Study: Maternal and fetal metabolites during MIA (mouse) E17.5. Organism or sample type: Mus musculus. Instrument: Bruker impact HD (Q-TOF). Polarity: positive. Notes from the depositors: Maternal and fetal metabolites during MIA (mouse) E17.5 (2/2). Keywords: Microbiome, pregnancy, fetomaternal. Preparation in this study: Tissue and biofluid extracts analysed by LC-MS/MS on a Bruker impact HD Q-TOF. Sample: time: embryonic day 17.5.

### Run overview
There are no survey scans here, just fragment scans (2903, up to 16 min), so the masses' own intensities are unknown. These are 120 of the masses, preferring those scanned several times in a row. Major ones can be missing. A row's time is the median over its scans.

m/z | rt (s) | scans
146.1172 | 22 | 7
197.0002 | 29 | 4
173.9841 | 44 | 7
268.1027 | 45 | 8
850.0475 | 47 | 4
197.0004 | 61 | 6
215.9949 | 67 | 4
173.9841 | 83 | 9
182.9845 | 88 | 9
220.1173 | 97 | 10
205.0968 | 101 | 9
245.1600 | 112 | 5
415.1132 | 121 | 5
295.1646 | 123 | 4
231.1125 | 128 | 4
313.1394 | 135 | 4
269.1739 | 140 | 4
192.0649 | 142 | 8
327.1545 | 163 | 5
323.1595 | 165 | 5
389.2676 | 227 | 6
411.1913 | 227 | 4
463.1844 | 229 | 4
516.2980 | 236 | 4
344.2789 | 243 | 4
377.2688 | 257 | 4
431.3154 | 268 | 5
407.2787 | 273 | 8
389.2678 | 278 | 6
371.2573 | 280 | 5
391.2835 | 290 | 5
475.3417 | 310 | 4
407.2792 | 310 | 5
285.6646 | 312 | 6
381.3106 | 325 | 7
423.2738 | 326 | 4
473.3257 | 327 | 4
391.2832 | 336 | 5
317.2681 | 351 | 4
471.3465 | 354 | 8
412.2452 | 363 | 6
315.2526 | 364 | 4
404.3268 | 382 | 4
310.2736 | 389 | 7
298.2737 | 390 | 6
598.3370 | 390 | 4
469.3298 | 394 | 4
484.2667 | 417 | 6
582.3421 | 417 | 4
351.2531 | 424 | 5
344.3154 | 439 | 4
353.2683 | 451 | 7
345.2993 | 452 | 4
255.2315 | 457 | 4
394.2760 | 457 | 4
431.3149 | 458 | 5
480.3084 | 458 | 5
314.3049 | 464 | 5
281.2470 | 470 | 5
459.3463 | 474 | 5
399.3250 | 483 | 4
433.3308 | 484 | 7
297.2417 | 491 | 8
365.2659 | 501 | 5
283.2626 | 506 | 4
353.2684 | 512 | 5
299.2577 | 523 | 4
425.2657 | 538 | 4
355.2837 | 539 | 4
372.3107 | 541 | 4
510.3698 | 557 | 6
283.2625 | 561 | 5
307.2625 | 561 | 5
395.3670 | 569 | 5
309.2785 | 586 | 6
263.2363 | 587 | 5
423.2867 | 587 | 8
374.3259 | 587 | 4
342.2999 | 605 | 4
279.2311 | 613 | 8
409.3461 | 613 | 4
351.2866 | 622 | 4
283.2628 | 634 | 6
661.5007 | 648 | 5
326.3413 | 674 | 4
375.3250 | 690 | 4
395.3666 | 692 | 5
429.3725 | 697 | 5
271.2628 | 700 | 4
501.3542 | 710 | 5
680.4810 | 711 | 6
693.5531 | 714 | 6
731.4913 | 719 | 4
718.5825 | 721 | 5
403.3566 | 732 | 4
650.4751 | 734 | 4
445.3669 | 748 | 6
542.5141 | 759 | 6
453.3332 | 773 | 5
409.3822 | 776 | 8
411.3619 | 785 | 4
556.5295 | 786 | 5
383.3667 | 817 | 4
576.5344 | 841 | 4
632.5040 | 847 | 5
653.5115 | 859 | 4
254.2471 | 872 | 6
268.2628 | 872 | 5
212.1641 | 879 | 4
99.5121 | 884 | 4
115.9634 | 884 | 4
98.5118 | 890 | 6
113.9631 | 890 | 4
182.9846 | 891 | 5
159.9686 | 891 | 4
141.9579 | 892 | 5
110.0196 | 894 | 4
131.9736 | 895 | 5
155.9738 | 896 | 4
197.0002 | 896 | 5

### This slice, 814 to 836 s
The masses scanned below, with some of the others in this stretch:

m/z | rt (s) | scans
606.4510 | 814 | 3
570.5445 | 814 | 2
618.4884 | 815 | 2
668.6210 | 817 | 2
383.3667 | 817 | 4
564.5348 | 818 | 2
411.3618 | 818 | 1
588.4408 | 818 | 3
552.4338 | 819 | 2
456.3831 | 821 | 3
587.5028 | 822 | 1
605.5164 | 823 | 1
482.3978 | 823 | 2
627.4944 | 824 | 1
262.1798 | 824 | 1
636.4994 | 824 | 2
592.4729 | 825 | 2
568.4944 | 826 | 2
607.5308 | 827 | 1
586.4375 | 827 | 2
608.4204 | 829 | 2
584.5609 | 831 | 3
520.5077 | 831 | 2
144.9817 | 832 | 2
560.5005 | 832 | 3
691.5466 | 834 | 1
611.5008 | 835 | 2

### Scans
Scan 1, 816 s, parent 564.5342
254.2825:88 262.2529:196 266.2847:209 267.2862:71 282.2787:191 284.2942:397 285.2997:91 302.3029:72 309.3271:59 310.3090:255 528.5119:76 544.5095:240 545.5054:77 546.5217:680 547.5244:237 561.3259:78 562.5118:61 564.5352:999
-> Likely formula C36H69NO3 ([M+H]+, ion C36H70NO3+). Class: Sphingolipids.
Assigned peaks:
564.5352 C36H70NO3+ (precursor)
546.5217 C36H68NO2+ loss of H2O
528.5119 C36H66NO+ loss of 2 H2O
310.3090 C20H40NO+
302.3029 C18H40NO2+
284.2942 C18H38NO+
282.2787 C18H36NO+
262.2529 C18H32N+
254.2825 C17H36N+

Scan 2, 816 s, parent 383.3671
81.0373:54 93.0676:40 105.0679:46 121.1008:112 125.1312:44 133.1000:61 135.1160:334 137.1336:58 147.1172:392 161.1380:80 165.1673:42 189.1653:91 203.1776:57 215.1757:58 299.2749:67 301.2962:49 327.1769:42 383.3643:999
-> Best ion formula, uncertain: C28H47+.
Assigned peaks:
383.3643 C28H47+ (precursor)
147.1172 C11H15+
135.1160 C10H15+
133.1000 C10H13+
125.1312 C9H17+
121.1008 C9H13+

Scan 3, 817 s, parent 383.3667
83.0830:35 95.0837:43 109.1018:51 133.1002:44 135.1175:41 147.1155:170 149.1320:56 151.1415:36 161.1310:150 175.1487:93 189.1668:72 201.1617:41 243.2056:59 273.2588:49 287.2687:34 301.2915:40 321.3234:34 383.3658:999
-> Composition C28H47+; not identified further.

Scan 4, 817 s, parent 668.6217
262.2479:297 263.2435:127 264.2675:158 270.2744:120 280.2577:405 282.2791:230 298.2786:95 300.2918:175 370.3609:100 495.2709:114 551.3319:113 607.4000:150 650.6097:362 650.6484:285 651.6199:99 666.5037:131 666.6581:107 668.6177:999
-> Mass differences fit H2O to 650.6097.

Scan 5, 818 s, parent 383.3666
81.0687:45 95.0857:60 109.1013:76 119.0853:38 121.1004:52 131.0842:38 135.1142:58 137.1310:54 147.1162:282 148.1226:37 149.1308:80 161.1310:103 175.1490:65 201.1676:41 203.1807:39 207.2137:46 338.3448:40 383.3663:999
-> Composition C28H47+; not identified further. Class: Steroids and steroid derivatives.
Assigned peaks:
383.3663 C28H47+ (precursor)
161.1310 C12H17+
147.1162 C11H15+
137.1310 C10H17+
131.0842 C10H11+
121.1004 C9H13+
119.0853 C9H11+
109.1013 C8H13+
95.0857 C7H11+
81.0687 C6H9+

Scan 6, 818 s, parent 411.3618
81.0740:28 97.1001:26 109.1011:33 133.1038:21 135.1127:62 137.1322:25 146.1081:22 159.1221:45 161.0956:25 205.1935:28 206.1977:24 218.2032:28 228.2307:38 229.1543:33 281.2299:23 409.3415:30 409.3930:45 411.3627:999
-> Composition C29H47O+; not identified further. Another ion of the same compound would help confirm this.

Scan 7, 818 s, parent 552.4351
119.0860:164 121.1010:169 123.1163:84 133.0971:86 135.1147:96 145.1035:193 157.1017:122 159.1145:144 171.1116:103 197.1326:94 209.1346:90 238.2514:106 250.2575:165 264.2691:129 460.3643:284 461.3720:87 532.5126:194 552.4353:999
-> Mass differences fit C3H9NO2 to 461.3720. By mass alone: 123.1163 C9H15+, 121.1010 C9H13+.

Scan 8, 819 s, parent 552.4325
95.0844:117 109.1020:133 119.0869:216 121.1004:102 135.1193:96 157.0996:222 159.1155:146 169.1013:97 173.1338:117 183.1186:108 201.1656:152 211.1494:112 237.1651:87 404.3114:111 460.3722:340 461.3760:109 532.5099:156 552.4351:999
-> By mass alone: 169.1013 C13H13+, 159.1155 C12H15+, 121.1004 C9H13+, 95.0844 C7H11+.

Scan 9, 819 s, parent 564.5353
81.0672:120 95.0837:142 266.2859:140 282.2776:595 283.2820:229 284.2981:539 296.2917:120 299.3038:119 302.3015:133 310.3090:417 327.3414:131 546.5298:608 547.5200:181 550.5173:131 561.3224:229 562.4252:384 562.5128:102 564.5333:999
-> Likely formula C36H69NO3 ([M+H]+, ion C36H70NO3+).

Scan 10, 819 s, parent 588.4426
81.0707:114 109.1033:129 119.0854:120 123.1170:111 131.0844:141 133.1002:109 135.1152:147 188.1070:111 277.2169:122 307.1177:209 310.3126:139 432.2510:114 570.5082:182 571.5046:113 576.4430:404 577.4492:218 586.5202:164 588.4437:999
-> By mass alone: 133.1002 C10H13+, 131.0844 C10H11+, 123.1170 C9H15+, 119.0854 C9H11+.

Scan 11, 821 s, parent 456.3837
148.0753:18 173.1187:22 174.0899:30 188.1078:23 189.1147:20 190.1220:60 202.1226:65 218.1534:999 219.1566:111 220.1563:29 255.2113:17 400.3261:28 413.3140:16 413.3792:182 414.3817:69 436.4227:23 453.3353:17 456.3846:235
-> Best ion formula, uncertain: C30H50NO2+. This scan alone may not settle the call.
Assigned peaks:
456.3846 C30H50NO2+ (precursor)
218.1534 C14H20NO+
202.1226 C13H16NO+
190.1220 C12H16NO+

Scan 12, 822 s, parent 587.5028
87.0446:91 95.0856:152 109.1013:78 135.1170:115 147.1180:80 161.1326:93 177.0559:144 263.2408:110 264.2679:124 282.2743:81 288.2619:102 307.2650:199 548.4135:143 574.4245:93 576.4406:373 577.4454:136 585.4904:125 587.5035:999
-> By mass alone: 161.1326 C12H17+, 135.1170 C10H15+, 109.1013 C8H13+, 95.0856 C7H11+.

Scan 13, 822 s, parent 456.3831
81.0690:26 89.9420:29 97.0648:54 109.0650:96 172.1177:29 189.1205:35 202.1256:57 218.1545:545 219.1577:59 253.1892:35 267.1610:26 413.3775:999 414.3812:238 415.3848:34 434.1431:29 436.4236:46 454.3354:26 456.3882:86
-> Best ion formula, uncertain: C30H50NO2+. This scan alone may not settle the call.
Assigned peaks:
413.3775 C29H49O+ loss of HNCO
109.0650 C7H9O+
97.0648 C6H9O+

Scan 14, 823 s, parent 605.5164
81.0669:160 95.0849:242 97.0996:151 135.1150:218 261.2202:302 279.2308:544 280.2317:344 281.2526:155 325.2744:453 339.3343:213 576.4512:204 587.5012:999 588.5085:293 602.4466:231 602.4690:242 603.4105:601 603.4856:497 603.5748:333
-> By mass alone: 95.0849 C7H11+.

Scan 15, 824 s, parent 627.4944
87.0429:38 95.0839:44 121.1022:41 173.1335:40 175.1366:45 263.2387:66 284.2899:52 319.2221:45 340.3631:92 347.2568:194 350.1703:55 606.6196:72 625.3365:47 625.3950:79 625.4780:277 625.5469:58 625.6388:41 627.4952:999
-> By mass alone: 87.0429 C4H7O2+.

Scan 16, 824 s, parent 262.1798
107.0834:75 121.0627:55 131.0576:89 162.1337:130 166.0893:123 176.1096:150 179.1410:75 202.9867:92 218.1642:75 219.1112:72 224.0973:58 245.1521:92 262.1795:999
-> Composition C16H24NO2+; not identified further. This scan alone may not settle the call.

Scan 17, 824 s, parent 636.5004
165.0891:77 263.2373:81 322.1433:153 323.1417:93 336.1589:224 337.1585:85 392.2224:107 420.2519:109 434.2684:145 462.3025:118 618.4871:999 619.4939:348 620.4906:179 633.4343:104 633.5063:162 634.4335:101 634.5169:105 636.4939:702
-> Best ion formula, uncertain: C41H66NO4+. This scan alone may not settle the call.
Assigned peaks:
636.4939 C41H66NO4+ (precursor)
619.4939 C41H65NO3+•
618.4871 C41H64NO3+ loss of H2O
336.1589 C21H22NO3+
322.1433 C20H20NO3+

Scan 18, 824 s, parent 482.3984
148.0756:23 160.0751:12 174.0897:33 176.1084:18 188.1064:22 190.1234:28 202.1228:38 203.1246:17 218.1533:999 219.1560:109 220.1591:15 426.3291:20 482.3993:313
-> Candidate ion formulas, none certain: C32H52NO2+, score 0.87. Top candidate: [M+H]+ of C32H51NO2.

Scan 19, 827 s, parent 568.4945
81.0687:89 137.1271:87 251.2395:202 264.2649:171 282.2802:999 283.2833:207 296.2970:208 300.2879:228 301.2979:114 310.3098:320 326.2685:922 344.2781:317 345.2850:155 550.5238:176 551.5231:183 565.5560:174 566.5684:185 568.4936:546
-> Best ion formula, uncertain: C34H66NO5+. This scan alone may not settle the call.

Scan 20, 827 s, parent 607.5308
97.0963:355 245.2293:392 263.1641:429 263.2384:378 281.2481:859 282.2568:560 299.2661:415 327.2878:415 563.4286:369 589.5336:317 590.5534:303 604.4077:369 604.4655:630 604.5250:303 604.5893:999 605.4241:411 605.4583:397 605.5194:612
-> No annotation.

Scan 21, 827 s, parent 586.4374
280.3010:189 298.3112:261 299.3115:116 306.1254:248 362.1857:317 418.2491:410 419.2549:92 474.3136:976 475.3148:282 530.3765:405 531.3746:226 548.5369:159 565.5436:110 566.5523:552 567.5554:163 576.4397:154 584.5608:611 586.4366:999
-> Best ion formula, uncertain: C36H61NO3P+. This scan alone may not settle the call.

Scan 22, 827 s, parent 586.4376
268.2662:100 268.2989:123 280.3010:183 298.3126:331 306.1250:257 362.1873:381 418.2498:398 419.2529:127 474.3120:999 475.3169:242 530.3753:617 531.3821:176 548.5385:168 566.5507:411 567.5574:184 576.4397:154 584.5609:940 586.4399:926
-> Mass differences fit C4H8 to 530.3753.

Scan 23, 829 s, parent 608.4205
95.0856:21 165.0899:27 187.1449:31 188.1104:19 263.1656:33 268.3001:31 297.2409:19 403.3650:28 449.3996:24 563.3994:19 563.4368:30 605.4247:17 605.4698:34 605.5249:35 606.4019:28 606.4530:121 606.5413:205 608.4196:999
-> Best ion formula, uncertain: C36H60NNaO3P+. Another ion of the same compound would help confirm this.

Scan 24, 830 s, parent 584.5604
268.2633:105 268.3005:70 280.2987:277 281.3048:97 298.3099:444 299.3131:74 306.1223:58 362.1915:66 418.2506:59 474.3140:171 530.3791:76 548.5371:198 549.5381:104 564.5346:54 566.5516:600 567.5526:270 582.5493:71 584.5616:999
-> Composition C36H74NO4+; not identified further. This scan alone may not settle the call.

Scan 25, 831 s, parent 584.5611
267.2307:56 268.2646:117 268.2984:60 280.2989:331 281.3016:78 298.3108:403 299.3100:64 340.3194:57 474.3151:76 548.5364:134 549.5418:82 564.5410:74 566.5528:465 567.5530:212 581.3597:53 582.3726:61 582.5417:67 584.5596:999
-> Composition C36H74NO4+; not identified further. This scan alone may not settle the call.

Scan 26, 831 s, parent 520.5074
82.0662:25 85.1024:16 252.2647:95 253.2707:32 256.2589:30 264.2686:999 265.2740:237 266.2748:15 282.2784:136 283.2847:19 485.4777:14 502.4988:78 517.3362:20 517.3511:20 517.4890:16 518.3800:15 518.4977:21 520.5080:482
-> Cer 18:1;O2/16:0, C34H67NO3, [M+H-H2O]+; ceramide by its class-specific fragments.
Assigned peaks:
520.5080 C34H66NO2+ (precursor)
502.4988 C34H64NO+ loss of H2O
282.2784 C18H36NO+
264.2686 C18H34N+

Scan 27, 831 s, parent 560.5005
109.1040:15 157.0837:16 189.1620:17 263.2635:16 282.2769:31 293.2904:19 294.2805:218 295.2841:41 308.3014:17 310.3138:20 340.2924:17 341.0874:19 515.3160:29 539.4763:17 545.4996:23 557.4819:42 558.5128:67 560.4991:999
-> Composition C34H67NNaO3+; not identified further. Another ion of the same compound would help confirm this.

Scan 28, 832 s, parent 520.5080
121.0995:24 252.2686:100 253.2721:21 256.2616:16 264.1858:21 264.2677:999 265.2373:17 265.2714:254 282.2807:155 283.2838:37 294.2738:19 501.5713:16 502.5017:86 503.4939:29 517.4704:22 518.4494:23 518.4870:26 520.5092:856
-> The fragments point to ceramide: Cer 18:1;O2/16:0, C34H67NO3, [M+H-H2O]+.
Assigned peaks:
520.5092 C34H66NO2+ (precursor)
264.2677 C18H34N+
252.2686 C17H34N+

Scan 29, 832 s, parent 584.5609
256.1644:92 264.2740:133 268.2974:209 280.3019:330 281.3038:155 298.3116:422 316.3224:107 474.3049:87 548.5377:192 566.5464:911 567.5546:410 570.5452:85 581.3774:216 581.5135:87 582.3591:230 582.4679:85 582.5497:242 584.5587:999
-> Composition C36H74NO4+; not identified further.

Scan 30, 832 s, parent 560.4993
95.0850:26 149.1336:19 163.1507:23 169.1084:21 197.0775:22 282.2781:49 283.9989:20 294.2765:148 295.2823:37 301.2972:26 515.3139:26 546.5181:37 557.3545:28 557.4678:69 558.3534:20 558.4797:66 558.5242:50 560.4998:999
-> Composition C34H67NNaO3+; not identified further. Another ion of the same compound would help confirm this.

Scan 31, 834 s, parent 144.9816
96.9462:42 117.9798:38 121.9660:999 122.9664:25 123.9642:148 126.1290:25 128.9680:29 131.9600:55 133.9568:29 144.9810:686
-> Likely inorganic or metal-containing ion.

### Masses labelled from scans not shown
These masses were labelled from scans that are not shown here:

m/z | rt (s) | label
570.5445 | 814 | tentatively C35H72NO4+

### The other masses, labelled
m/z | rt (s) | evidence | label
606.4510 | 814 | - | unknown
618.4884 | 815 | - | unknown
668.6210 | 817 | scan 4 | unknown
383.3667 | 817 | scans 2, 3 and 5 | tentatively C28H47+
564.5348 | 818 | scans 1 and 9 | probably C36H69NO3 [M+H]+
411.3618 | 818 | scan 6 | probably C29H47O+
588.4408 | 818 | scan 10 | unknown
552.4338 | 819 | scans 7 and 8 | unknown
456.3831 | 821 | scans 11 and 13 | tentatively C30H50NO2+
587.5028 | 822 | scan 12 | unknown
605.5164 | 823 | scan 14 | unknown
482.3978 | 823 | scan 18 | unknown
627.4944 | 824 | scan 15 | unknown
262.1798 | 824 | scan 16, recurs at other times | probably C16H24NO2+ (perhaps background, or a peak's tail)
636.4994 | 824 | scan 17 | tentatively C41H66NO4+
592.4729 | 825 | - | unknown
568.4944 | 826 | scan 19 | tentatively C34H66NO5+
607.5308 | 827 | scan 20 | unknown
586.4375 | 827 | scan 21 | tentatively C36H61NO3P+
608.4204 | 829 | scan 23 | tentatively C36H60NNaO3P+
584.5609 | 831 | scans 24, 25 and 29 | probably C36H74NO4+
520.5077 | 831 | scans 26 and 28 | Cer 18:1;O2/16:0, C34H67NO3 [M+H-H2O]+
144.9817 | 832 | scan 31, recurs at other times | probably an inorganic or metal-containing ion (perhaps background, or a peak's tail)
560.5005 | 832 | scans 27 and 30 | probably C34H67NNaO3+
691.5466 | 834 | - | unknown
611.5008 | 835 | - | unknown